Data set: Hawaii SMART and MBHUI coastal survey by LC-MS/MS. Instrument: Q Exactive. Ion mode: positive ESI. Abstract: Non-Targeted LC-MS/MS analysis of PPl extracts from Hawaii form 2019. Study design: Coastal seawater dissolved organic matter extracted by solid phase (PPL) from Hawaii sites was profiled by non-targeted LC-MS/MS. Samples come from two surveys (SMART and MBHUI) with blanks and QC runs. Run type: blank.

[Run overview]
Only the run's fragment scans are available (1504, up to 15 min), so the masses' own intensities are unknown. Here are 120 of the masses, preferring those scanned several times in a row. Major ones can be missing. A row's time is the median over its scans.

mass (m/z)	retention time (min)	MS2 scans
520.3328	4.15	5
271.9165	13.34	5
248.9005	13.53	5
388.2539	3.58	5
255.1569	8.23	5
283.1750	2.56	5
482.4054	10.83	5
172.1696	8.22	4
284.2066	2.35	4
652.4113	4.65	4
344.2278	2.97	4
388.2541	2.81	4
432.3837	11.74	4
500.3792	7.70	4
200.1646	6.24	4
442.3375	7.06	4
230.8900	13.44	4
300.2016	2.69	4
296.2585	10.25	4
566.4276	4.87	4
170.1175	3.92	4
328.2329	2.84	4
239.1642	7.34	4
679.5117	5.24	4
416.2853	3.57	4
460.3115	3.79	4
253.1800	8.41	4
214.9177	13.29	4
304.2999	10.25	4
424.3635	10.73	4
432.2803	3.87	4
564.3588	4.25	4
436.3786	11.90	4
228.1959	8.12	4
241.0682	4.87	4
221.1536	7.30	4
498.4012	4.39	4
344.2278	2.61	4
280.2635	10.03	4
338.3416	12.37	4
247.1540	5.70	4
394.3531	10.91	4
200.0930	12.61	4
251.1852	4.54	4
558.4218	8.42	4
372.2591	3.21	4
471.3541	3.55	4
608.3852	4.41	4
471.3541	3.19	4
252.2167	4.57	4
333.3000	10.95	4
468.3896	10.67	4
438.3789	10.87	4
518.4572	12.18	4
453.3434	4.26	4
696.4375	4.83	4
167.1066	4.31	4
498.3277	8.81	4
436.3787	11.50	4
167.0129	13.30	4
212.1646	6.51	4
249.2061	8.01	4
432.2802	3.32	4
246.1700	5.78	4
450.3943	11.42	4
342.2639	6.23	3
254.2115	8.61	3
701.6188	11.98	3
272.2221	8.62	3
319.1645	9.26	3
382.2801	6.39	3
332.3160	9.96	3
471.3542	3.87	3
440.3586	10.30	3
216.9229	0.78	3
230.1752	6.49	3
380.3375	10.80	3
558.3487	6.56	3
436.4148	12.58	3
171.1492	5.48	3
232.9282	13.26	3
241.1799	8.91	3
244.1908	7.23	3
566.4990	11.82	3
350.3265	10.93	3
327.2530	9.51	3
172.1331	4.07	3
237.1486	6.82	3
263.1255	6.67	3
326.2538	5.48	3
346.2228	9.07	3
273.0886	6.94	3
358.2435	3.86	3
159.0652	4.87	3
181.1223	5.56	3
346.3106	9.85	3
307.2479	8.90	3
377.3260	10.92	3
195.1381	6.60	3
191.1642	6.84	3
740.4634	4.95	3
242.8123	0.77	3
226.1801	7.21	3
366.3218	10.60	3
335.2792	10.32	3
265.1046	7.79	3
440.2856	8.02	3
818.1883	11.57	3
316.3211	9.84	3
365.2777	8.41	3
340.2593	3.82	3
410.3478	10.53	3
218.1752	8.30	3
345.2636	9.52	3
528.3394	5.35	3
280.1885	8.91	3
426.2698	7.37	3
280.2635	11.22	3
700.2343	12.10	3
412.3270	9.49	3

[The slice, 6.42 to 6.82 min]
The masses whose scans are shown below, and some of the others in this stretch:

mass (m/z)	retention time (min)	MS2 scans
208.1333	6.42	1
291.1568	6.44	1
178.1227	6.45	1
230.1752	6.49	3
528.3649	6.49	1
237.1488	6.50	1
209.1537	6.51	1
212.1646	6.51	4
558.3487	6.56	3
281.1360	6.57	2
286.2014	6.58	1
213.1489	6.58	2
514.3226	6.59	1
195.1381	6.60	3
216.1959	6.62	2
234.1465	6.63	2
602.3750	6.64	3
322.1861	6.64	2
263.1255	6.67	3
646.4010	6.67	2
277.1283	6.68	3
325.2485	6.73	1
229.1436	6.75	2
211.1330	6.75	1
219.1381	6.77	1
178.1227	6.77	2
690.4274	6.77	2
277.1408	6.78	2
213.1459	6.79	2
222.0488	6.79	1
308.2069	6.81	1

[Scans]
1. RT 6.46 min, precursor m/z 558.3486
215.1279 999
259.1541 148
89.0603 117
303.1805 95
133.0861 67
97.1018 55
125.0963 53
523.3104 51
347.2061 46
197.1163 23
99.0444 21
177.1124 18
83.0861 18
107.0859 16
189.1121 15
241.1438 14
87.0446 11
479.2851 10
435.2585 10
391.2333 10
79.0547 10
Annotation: C25H52NO12+; most likely C25H48O12 as [M+NH4]+. No structure assigned. (p = 1.00).
Possible structures for C25H48O12 [M+NH4]+ (probability): O=C(O)CCCCCCCC(=O)OCCOCCOCCOCCOCCOCCOCCOCCO (in silico), p=13%; O=C(CCCCCCCC(=O)OCCOCCOCCOCCO)OCCOCCOCCOCCO (in silico), p=9%; not listed, p=78%
Annotated peaks: 89.0603 = C4H9O2+; 97.1018 = C7H13+; 125.0963 = C8H13O+; 133.0861 = C6H13O3+; 215.1279 = C11H19O4+; 259.1541 = C13H23O5+; 303.1805 = C15H27O6+

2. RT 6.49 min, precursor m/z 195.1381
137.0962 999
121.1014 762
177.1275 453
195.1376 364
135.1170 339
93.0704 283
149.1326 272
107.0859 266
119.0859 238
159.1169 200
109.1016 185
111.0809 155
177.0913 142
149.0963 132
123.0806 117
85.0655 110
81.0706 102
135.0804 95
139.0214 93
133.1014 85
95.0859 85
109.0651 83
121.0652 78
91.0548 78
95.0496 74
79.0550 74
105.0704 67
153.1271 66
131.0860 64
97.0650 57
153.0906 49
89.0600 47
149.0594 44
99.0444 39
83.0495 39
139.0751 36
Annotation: The ion is C12H19O2+. (p = 1.00).
Annotated peaks: 79.0550 = C6H7+ loss of C6H12O2; 81.0706 = C6H9+ loss of C6H10O2; 85.0655 = C5H9O+ loss of C7H10O; 91.0548 = C7H7+ loss of C5H12O2; 93.0704 = C7H9+ loss of C5H10O2; 95.0496 = C6H7O+ loss of C6H12O; 95.0859 = C7H11+ loss of C5H8O2; 97.0650 = C6H9O+ loss of C6H10O; 105.0704 = C8H9+ loss of C4H10O2; 107.0859 = C8H11+ loss of C4H8O2; 109.0651 = C7H9O+ loss of C5H10O; 109.1016 = C8H13+ loss of C4H6O2; 111.0809 = C7H11O+ loss of C5H8O; 119.0859 = C9H11+ loss of C3H8O2; 121.0652 = C8H9O+ loss of C4H10O; 121.1014 = C9H13+ loss of C3H6O2; 123.0806 = C8H11O+ loss of C4H8O; 131.0860 = C10H11+; 133.1014 = C10H13+ loss of C2H6O2; 135.0804 = C9H11O+ loss of C3H8O; 135.1170 = C10H15+ loss of C2H4O2; 137.0962 = C9H13O+ loss of C3H6O; 149.0963 = C10H13O+ loss of C2H6O; 149.1326 = C11H17+ loss of CH2O2; 153.0906 = C9H13O2+ loss of C3H6; 153.1271 = C10H17O+ loss of C2H2O; 159.1169 = C12H15+ loss of 2 H2O; 177.1275 = C12H17O+ loss of H2O; 195.1376 = C12H19O2+ (precursor)

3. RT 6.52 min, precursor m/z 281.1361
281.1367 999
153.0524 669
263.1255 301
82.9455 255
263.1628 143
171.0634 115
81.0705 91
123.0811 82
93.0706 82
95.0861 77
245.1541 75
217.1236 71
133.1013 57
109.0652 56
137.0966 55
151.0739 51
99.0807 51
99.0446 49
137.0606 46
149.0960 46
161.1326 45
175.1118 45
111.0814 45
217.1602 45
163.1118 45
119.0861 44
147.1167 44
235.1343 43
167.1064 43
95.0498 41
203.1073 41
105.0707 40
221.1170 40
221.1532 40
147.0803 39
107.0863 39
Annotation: The ion is C13H22NaO5+. Another ion of the same compound would help confirm this. (p = 0.98).
Annotated peaks: 81.0705 = C6H9+; 93.0706 = C7H9+ loss of C6H13NaO5; 95.0498 = C6H7O+ loss of C7H15NaO4; 95.0861 = C7H11+ loss of C6H11NaO5; 99.0446 = C5H7O2+ loss of C8H15NaO3; 99.0807 = C6H11O+ loss of C7H11NaO4; 105.0707 = C8H9+; 107.0863 = C8H11+ loss of C5H11NaO5; 109.0652 = C7H9O+ loss of C6H13NaO4; 111.0814 = C7H11O+ loss of C6H11NaO4; 119.0861 = C9H11+; 123.0811 = C8H11O+ loss of C5H11NaO4; 133.1013 = C10H13+; 137.0606 = C8H9O2+; 137.0966 = C9H13O+ loss of C4H9NaO4; 147.0803 = C10H11O+; 147.1167 = C11H15+; 149.0960 = C10H13O+; 151.0739 = C7H12NaO2+ loss of C6H10O3; 153.0524 = C6H10NaO3+ loss of C7H12O2; 161.1326 = C12H17+; 163.1118 = C11H15O+; 167.1064 = C10H15O2+ loss of C3H7NaO3; 171.0634 = C6H12NaO4+ loss of C7H10O; 175.1118 = C12H15O+; 203.1073 = C13H15O2+; 221.1170 = C13H17O3+; 263.1255 = C13H20NaO4+ loss of H2O; 281.1367 = C13H22NaO5+ (precursor)

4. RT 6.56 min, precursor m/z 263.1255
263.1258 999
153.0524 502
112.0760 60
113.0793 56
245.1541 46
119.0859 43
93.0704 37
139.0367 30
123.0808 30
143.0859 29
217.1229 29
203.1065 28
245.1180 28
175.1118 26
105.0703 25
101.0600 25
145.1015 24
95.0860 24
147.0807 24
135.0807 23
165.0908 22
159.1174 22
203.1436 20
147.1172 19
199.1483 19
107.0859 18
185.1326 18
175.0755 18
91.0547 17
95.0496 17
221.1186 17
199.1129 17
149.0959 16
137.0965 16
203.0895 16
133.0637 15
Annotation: The ion is C13H20NaO4+. Another ion of the same compound would help confirm this. (p = 0.98).
Annotated peaks: 93.0704 = C7H9+ loss of C6H11NaO4; 95.0860 = C7H11+ loss of C6H9NaO4; 101.0600 = C5H9O2+ loss of C8H11NaO2; 105.0703 = C8H9+ loss of C5H11NaO4; 119.0859 = C9H11+ loss of C4H9NaO4; 123.0808 = C8H11O+ loss of C5H9NaO3; 135.0807 = C9H11O+ loss of C4H9NaO3; 139.0367 = C5H8NaO3+ loss of C8H12O; 143.0859 = C11H11+; 145.1015 = C11H13+; 147.0807 = C10H11O+; 153.0524 = C6H10NaO3+ loss of C7H10O; 159.1174 = C12H15+; 165.0908 = C10H13O2+ loss of C3H7NaO2; 175.1118 = C12H15O+; 203.1065 = C13H15O2+; 263.1258 = C13H20NaO4+ (precursor)

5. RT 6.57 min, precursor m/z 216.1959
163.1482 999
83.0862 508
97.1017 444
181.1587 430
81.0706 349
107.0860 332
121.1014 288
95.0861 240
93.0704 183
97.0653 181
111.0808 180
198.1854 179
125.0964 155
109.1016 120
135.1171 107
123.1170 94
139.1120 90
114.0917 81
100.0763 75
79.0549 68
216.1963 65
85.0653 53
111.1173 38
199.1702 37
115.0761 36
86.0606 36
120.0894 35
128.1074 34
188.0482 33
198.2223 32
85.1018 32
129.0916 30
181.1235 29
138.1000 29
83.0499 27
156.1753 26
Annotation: The ion is C12H26NO2+. (p = 1.00).
Annotated peaks: 79.0549 = C6H7+; 81.0706 = C6H9+; 83.0862 = C6H11+ loss of C6H15NO2; 85.0653 = C5H9O+ loss of C7H17NO; 93.0704 = C7H9+; 95.0861 = C7H11+; 97.0653 = C6H9O+; 97.1017 = C7H13+ loss of C5H13NO2; 100.0763 = C5H10NO+ loss of C7H16O; 107.0860 = C8H11+; 109.1016 = C8H13+; 111.0808 = C7H11O+; 114.0917 = C6H12NO+ loss of C6H14O; 121.1014 = C9H13+; 123.1170 = C9H15+; 135.1171 = C10H15+; 139.1120 = C9H15O+; 163.1482 = C12H19+ loss of 2 H2O + NH3; 181.1587 = C12H21O+ loss of H2O + NH3; 198.1854 = C12H24NO+ loss of H2O; 216.1963 = C12H26NO2+ (precursor)

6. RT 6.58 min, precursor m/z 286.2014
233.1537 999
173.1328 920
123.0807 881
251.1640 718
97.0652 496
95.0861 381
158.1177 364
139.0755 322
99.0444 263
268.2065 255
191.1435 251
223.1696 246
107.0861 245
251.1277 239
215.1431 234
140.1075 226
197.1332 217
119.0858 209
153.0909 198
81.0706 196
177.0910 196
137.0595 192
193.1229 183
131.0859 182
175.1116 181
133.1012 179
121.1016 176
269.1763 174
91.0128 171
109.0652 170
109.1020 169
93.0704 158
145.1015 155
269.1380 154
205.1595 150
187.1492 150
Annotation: The ion is C15H28NO4+. (p = 1.00).
Annotated peaks: 81.0706 = C6H9+; 93.0704 = C7H9+ loss of C8H19NO4; 95.0861 = C7H11+ loss of C8H17NO4; 97.0652 = C6H9O+ loss of C9H19NO3; 99.0444 = C5H7O2+ loss of C10H21NO2; 107.0861 = C8H11+ loss of C7H17NO4; 109.0652 = C7H9O+ loss of C8H19NO3; 109.1020 = C8H13+ loss of C7H15NO4; 119.0858 = C9H11+; 121.1016 = C9H13+ loss of C6H15NO4; 123.0807 = C8H11O+ loss of C7H17NO3; 131.0859 = C10H11+; 133.1012 = C10H13+; 137.0595 = C8H9O2+; 139.0755 = C8H11O2+ loss of C7H17NO2; 145.1015 = C11H13+; 153.0909 = C9H13O2+ loss of C6H15NO2; 158.1177 = C8H16NO2+ loss of C7H12O2; 173.1328 = C13H17+; 175.1116 = C12H15O+; 187.1492 = C14H19+; 191.1435 = C13H19O+; 193.1229 = C12H17O2+; 197.1332 = C15H17+; 205.1595 = C14H21O+; 215.1431 = C15H19O+; 223.1696 = C14H23O2+ loss of CH5NO2; 233.1537 = C15H21O2+ loss of 2 H2O + NH3; 269.1763 = C15H25O4+ loss of NH3

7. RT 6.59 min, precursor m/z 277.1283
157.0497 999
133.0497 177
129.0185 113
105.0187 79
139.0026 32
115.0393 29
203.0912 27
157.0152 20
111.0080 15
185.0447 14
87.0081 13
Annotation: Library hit: Triethyl citrate; C12H20O7; [M+H]+; C(=O)(CC(O)(CC(=O)OCC)C(=O)OCC)OCC.
Annotated peaks: 87.0081 = C3H3O3+ loss of C9H18O4; 105.0187 = C3H5O4+ loss of C9H16O3; 111.0080 = C5H3O3+; 115.0393 = C5H7O3+ loss of C7H14O4; 129.0185 = C5H5O4+ loss of C7H16O3; 133.0497 = C5H9O4+ loss of C7H12O3; 157.0497 = C7H9O4+ loss of C5H12O3; 203.0912 = C9H15O5+ loss of C3H6O2

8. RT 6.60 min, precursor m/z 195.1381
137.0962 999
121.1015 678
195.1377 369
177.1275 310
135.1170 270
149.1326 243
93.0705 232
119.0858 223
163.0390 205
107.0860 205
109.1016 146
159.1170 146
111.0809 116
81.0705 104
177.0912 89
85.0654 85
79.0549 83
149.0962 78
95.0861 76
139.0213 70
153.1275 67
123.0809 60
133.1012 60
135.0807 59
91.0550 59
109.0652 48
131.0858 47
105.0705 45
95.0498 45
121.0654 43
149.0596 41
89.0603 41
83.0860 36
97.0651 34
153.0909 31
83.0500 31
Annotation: The ion is C12H19O2+. (p = 1.00).
Annotated peaks: 79.0549 = C6H7+ loss of C6H12O2; 81.0705 = C6H9+ loss of C6H10O2; 85.0654 = C5H9O+ loss of C7H10O; 91.0550 = C7H7+ loss of C5H12O2; 93.0705 = C7H9+ loss of C5H10O2; 95.0498 = C6H7O+ loss of C6H12O; 95.0861 = C7H11+ loss of C5H8O2; 105.0705 = C8H9+ loss of C4H10O2; 107.0860 = C8H11+ loss of C4H8O2; 109.0652 = C7H9O+ loss of C5H10O; 109.1016 = C8H13+ loss of C4H6O2; 111.0809 = C7H11O+ loss of C5H8O; 119.0858 = C9H11+ loss of C3H8O2; 121.0654 = C8H9O+ loss of C4H10O; 121.1015 = C9H13+ loss of C3H6O2; 123.0809 = C8H11O+ loss of C4H8O; 131.0858 = C10H11+; 133.1012 = C10H13+ loss of C2H6O2; 135.0807 = C9H11O+ loss of C3H8O; 135.1170 = C10H15+ loss of C2H4O2; 137.0962 = C9H13O+ loss of C3H6O; 149.0962 = C10H13O+ loss of C2H6O; 149.1326 = C11H17+ loss of CH2O2; 153.1275 = C10H17O+ loss of C2H2O; 159.1170 = C12H15+ loss of 2 H2O; 177.1275 = C12H17O+ loss of H2O; 195.1377 = C12H19O2+ (precursor)

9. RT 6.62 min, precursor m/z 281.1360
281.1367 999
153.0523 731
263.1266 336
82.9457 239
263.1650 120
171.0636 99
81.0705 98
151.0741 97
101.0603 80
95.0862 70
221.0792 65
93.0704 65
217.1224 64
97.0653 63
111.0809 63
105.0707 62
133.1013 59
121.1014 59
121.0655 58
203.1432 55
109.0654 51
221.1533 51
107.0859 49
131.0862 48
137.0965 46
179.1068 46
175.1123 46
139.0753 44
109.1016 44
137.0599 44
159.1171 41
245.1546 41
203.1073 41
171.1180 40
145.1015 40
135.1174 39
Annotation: The ion is C13H22NaO5+. Another ion of the same compound would help confirm this. (p = 0.98).
Annotated peaks: 81.0705 = C6H9+; 93.0704 = C7H9+ loss of C6H13NaO5; 95.0862 = C7H11+ loss of C6H11NaO5; 97.0653 = C6H9O+ loss of C7H13NaO4; 101.0603 = C5H9O2+ loss of C8H13NaO3; 105.0707 = C8H9+; 107.0859 = C8H11+ loss of C5H11NaO5; 109.0654 = C7H9O+ loss of C6H13NaO4; 109.1016 = C8H13+ loss of C5H9NaO5; 111.0809 = C7H11O+ loss of C6H11NaO4; 121.0655 = C8H9O+; 121.1014 = C9H13+ loss of C4H9NaO5; 131.0862 = C10H11+; 133.1013 = C10H13+; 135.1174 = C10H15+ loss of C3H7NaO5; 137.0599 = C8H9O2+; 137.0965 = C9H13O+ loss of C4H9NaO4; 139.0753 = C8H11O2+ loss of C5H11NaO3; 145.1015 = C11H13+; 151.0741 = C7H12NaO2+ loss of C6H10O3; 153.0523 = C6H10NaO3+ loss of C7H12O2; 159.1171 = C12H15+; 171.0636 = C6H12NaO4+ loss of C7H10O; 175.1123 = C12H15O+; 179.1068 = C11H15O2+; 203.1073 = C13H15O2+; 221.0792 = C10H14NaO4+ loss of C3H8O; 263.1266 = C13H20NaO4+ loss of H2O; 281.1367 = C13H22NaO5+ (precursor)

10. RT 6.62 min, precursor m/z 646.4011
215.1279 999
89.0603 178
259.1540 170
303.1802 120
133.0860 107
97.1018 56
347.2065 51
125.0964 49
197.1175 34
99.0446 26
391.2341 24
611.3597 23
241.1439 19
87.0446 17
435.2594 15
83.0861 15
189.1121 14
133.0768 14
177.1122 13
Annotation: C29H60NO14+; most likely C29H56O14 as [M+NH4]+. No structure assigned. (p = 0.99).
Possible structures for C29H56O14 [M+NH4]+ (probability): O=C(O)CCCCCCCC(=O)OCCOCCOCCOCCOCCOCCOCCOCCOCCOCCO (in silico), p=16%; not listed, p=84%
Annotated peaks: 89.0603 = C4H9O2+; 97.1018 = C7H13+; 125.0964 = C8H13O+; 133.0860 = C6H13O3+; 215.1279 = C11H19O4+; 259.1540 = C13H23O5+; 347.2065 = C17H31O7+

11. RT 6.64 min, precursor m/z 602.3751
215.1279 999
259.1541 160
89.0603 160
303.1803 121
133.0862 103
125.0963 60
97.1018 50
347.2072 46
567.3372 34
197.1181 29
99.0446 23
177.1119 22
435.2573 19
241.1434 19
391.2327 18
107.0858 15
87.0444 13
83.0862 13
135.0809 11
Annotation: C27H56NO13+; most likely C27H52O13 as [M+NH4]+. No structure assigned. (p = 0.98).
Possible structures for C27H52O13 [M+NH4]+ (probability): O=C(O)CCCCCCCC(=O)OCCOCCOCCOCCOCCOCCOCCOCCOCCO (in silico), p=15%; O=C(CCCCCCCC(=O)OCCOCCOCCOCCOCCO)OCCOCCOCCOCCO (in silico), p=7%; not listed, p=78%
Annotated peaks: 89.0603 = C4H9O2+; 97.1018 = C7H13+; 125.0963 = C8H13O+; 133.0862 = C6H13O3+; 215.1279 = C11H19O4+; 259.1541 = C13H23O5+; 303.1803 = C15H27O6+

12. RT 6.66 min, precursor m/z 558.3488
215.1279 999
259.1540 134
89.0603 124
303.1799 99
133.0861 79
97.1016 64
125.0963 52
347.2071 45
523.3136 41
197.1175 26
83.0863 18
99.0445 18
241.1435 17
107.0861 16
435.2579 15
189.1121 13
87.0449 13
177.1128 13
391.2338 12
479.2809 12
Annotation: C25H52NO12+; most likely C25H48O12 as [M+NH4]+. No structure assigned. (p = 1.00).
Possible structures for C25H48O12 [M+NH4]+ (probability): O=C(O)CCCCCCCC(=O)OCCOCCOCCOCCOCCOCCOCCOCCO (in silico), p=13%; O=C(CCCCCCCC(=O)OCCOCCOCCOCCO)OCCOCCOCCOCCO (in silico), p=9%; not listed, p=78%
Annotated peaks: 89.0603 = C4H9O2+; 97.1016 = C7H13+; 125.0963 = C8H13O+; 133.0861 = C6H13O3+; 215.1279 = C11H19O4+; 259.1540 = C13H23O5+; 523.3136 = C25H47O11+ loss of H2O + NH3

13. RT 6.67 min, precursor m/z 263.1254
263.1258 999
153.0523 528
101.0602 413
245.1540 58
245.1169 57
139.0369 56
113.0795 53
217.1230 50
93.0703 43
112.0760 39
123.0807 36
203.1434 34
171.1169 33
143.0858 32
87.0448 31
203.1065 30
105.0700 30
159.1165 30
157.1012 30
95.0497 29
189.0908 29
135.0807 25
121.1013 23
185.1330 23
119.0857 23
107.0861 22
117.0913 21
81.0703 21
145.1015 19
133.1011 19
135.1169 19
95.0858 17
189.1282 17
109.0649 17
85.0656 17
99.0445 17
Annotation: The ion is C13H20NaO4+. Another ion of the same compound would help confirm this. (p = 0.98).
Annotated peaks: 87.0448 = C4H7O2+ loss of C9H13NaO2; 93.0703 = C7H9+ loss of C6H11NaO4; 95.0497 = C6H7O+ loss of C7H13NaO3; 101.0602 = C5H9O2+ loss of C8H11NaO2; 105.0700 = C8H9+ loss of C5H11NaO4; 107.0861 = C8H11+ loss of C5H9NaO4; 119.0857 = C9H11+ loss of C4H9NaO4; 121.1013 = C9H13+ loss of C4H7NaO4; 123.0807 = C8H11O+ loss of C5H9NaO3; 135.0807 = C9H11O+ loss of C4H9NaO3; 139.0369 = C5H8NaO3+ loss of C8H12O; 143.0858 = C11H11+; 153.0523 = C6H10NaO3+ loss of C7H10O; 157.1012 = C12H13+; 159.1165 = C12H15+; 171.1169 = C13H15+; 189.0908 = C12H13O2+; 203.1065 = C13H15O2+; 263.1258 = C13H20NaO4+ (precursor)

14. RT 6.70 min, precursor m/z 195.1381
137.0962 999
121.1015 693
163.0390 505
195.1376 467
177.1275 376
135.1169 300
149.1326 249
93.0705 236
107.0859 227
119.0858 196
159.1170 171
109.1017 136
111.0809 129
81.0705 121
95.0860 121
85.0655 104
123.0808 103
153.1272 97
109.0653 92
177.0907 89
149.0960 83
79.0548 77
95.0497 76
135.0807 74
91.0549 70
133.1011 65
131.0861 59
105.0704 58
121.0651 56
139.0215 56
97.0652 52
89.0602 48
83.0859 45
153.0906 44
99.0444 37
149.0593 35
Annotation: The ion is C12H19O2+. (p = 1.00).
Annotated peaks: 79.0548 = C6H7+ loss of C6H12O2; 81.0705 = C6H9+ loss of C6H10O2; 83.0859 = C6H11+ loss of C6H8O2; 85.0655 = C5H9O+ loss of C7H10O; 91.0549 = C7H7+ loss of C5H12O2; 93.0705 = C7H9+ loss of C5H10O2; 95.0497 = C6H7O+ loss of C6H12O; 95.0860 = C7H11+ loss of C5H8O2; 97.0652 = C6H9O+ loss of C6H10O; 105.0704 = C8H9+ loss of C4H10O2; 107.0859 = C8H11+ loss of C4H8O2; 109.0653 = C7H9O+ loss of C5H10O; 109.1017 = C8H13+ loss of C4H6O2; 111.0809 = C7H11O+ loss of C5H8O; 119.0858 = C9H11+ loss of C3H8O2; 121.0651 = C8H9O+ loss of C4H10O; 121.1015 = C9H13+ loss of C3H6O2; 123.0808 = C8H11O+ loss of C4H8O; 131.0861 = C10H11+; 133.1011 = C10H13+ loss of C2H6O2; 135.0807 = C9H11O+ loss of C3H8O; 135.1169 = C10H15+ loss of C2H4O2; 137.0962 = C9H13O+ loss of C3H6O; 149.0960 = C10H13O+ loss of C2H6O; 149.1326 = C11H17+ loss of CH2O2; 153.0906 = C9H13O2+ loss of C3H6; 153.1272 = C10H17O+ loss of C2H2O; 159.1170 = C12H15+ loss of 2 H2O; 177.1275 = C12H17O+ loss of H2O; 195.1376 = C12H19O2+ (precursor)

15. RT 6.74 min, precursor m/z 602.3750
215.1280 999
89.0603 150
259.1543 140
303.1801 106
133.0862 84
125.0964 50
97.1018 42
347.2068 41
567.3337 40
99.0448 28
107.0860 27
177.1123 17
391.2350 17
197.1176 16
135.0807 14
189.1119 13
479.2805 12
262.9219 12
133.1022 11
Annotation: C27H56NO13+; most likely C27H52O13 as [M+NH4]+. No structure assigned. (p = 0.98).
Possible structures for C27H52O13 [M+NH4]+ (probability): O=C(O)CCCCCCCC(=O)OCCOCCOCCOCCOCCOCCOCCOCCOCCO (in silico), p=15%; O=C(CCCCCCCC(=O)OCCOCCOCCOCCOCCO)OCCOCCOCCOCCO (in silico), p=7%; not listed, p=78%
Annotated peaks: 89.0603 = C4H9O2+; 97.1018 = C7H13+; 125.0964 = C8H13O+; 133.0862 = C6H13O3+; 215.1280 = C11H19O4+; 259.1543 = C13H23O5+

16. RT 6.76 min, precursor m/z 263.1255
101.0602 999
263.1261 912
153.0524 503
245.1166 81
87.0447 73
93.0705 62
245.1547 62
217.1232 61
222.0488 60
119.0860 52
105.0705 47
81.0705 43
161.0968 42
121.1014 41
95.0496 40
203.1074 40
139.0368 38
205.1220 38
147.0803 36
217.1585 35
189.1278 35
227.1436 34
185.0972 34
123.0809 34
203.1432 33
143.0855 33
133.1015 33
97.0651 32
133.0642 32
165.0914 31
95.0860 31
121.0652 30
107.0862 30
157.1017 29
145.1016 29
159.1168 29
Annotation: The ion is C13H20NaO4+. Another ion of the same compound would help confirm this. (p = 0.97).
Annotated peaks: 81.0705 = C6H9+ loss of C7H11NaO4; 87.0447 = C4H7O2+ loss of C9H13NaO2; 93.0705 = C7H9+ loss of C6H11NaO4; 101.0602 = C5H9O2+ loss of C8H11NaO2; 105.0705 = C8H9+ loss of C5H11NaO4; 119.0860 = C9H11+ loss of C4H9NaO4; 121.1014 = C9H13+ loss of C4H7NaO4; 153.0524 = C6H10NaO3+ loss of C7H10O; 161.0968 = C11H13O+; 245.1166 = C13H18NaO3+ loss of H2O; 263.1261 = C13H20NaO4+ (precursor)

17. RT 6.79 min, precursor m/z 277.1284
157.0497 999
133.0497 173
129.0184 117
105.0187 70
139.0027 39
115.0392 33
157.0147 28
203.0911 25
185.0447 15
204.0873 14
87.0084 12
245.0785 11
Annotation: Neutral formula C12H20O7 ([M+H]+); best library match Triethyl citrate, SMILES CCOC(=O)CC(O)(CC(=O)OCC)C(=O)OCC. Class: Carboxylic acids and derivatives.
Annotated peaks: 105.0187 = C3H5O4+ loss of C9H16O3; 115.0392 = C5H7O3+ loss of C7H14O4; 129.0184 = C5H5O4+ loss of C7H16O3; 133.0497 = C5H9O4+ loss of C7H12O3; 157.0497 = C7H9O4+ loss of C5H12O3

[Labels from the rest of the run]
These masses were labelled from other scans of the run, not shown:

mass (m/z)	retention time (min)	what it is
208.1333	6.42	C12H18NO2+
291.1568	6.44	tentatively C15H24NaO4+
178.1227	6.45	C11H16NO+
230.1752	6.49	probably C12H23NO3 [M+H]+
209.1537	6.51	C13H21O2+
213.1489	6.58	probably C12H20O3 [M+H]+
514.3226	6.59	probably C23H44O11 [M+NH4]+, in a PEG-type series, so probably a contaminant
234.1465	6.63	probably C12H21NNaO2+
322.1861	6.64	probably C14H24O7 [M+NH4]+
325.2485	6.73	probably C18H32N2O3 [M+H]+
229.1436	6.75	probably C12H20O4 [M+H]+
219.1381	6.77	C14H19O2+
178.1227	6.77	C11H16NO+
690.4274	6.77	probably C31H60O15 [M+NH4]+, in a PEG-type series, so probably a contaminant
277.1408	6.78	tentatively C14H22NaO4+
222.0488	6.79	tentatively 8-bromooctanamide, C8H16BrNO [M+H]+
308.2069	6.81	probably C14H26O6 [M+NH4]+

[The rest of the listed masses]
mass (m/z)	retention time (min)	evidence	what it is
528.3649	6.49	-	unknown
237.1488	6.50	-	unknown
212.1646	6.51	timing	probably [M+H-H2O]+ of the molecule that gives 230.1752 (C12H23NO3)
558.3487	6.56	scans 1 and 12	probably C25H48O12 [M+NH4]+, in a PEG-type series, so probably a contaminant
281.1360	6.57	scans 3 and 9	probably C13H22NaO5+
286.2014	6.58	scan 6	C15H28NO4+
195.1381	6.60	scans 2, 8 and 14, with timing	probably [M+H-H2O]+ of the molecule that gives 213.1489 (C12H20O3)
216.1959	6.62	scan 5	C12H26NO2+
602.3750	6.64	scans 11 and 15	probably C27H52O13 [M+NH4]+, in a PEG-type series, so probably a contaminant
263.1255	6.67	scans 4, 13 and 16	probably C13H20NaO4+
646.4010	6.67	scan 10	probably C29H56O14 [M+NH4]+, in a PEG-type series, so probably a contaminant
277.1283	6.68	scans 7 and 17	putatively Triethyl citrate, C12H20O7 [M+H]+, usually a lab contaminant
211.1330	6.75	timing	probably [M+H-H2O]+ of the molecule that gives 229.1436 (C12H20O4)
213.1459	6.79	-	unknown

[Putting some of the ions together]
- At 6.49 min, 2 masses probably come from one molecule, C12H23NO3: 230.1752 [M+H]+ and 212.1646 [M+H-H2O]+.
- At 6.58 min, 2 masses probably come from one molecule, C12H20O3: 213.1489 [M+H]+ and 195.1381 [M+H-H2O]+.
- At 6.75 min, 2 masses probably come from one molecule, C12H20O4: 229.1436 [M+H]+ and 211.1330 [M+H-H2O]+.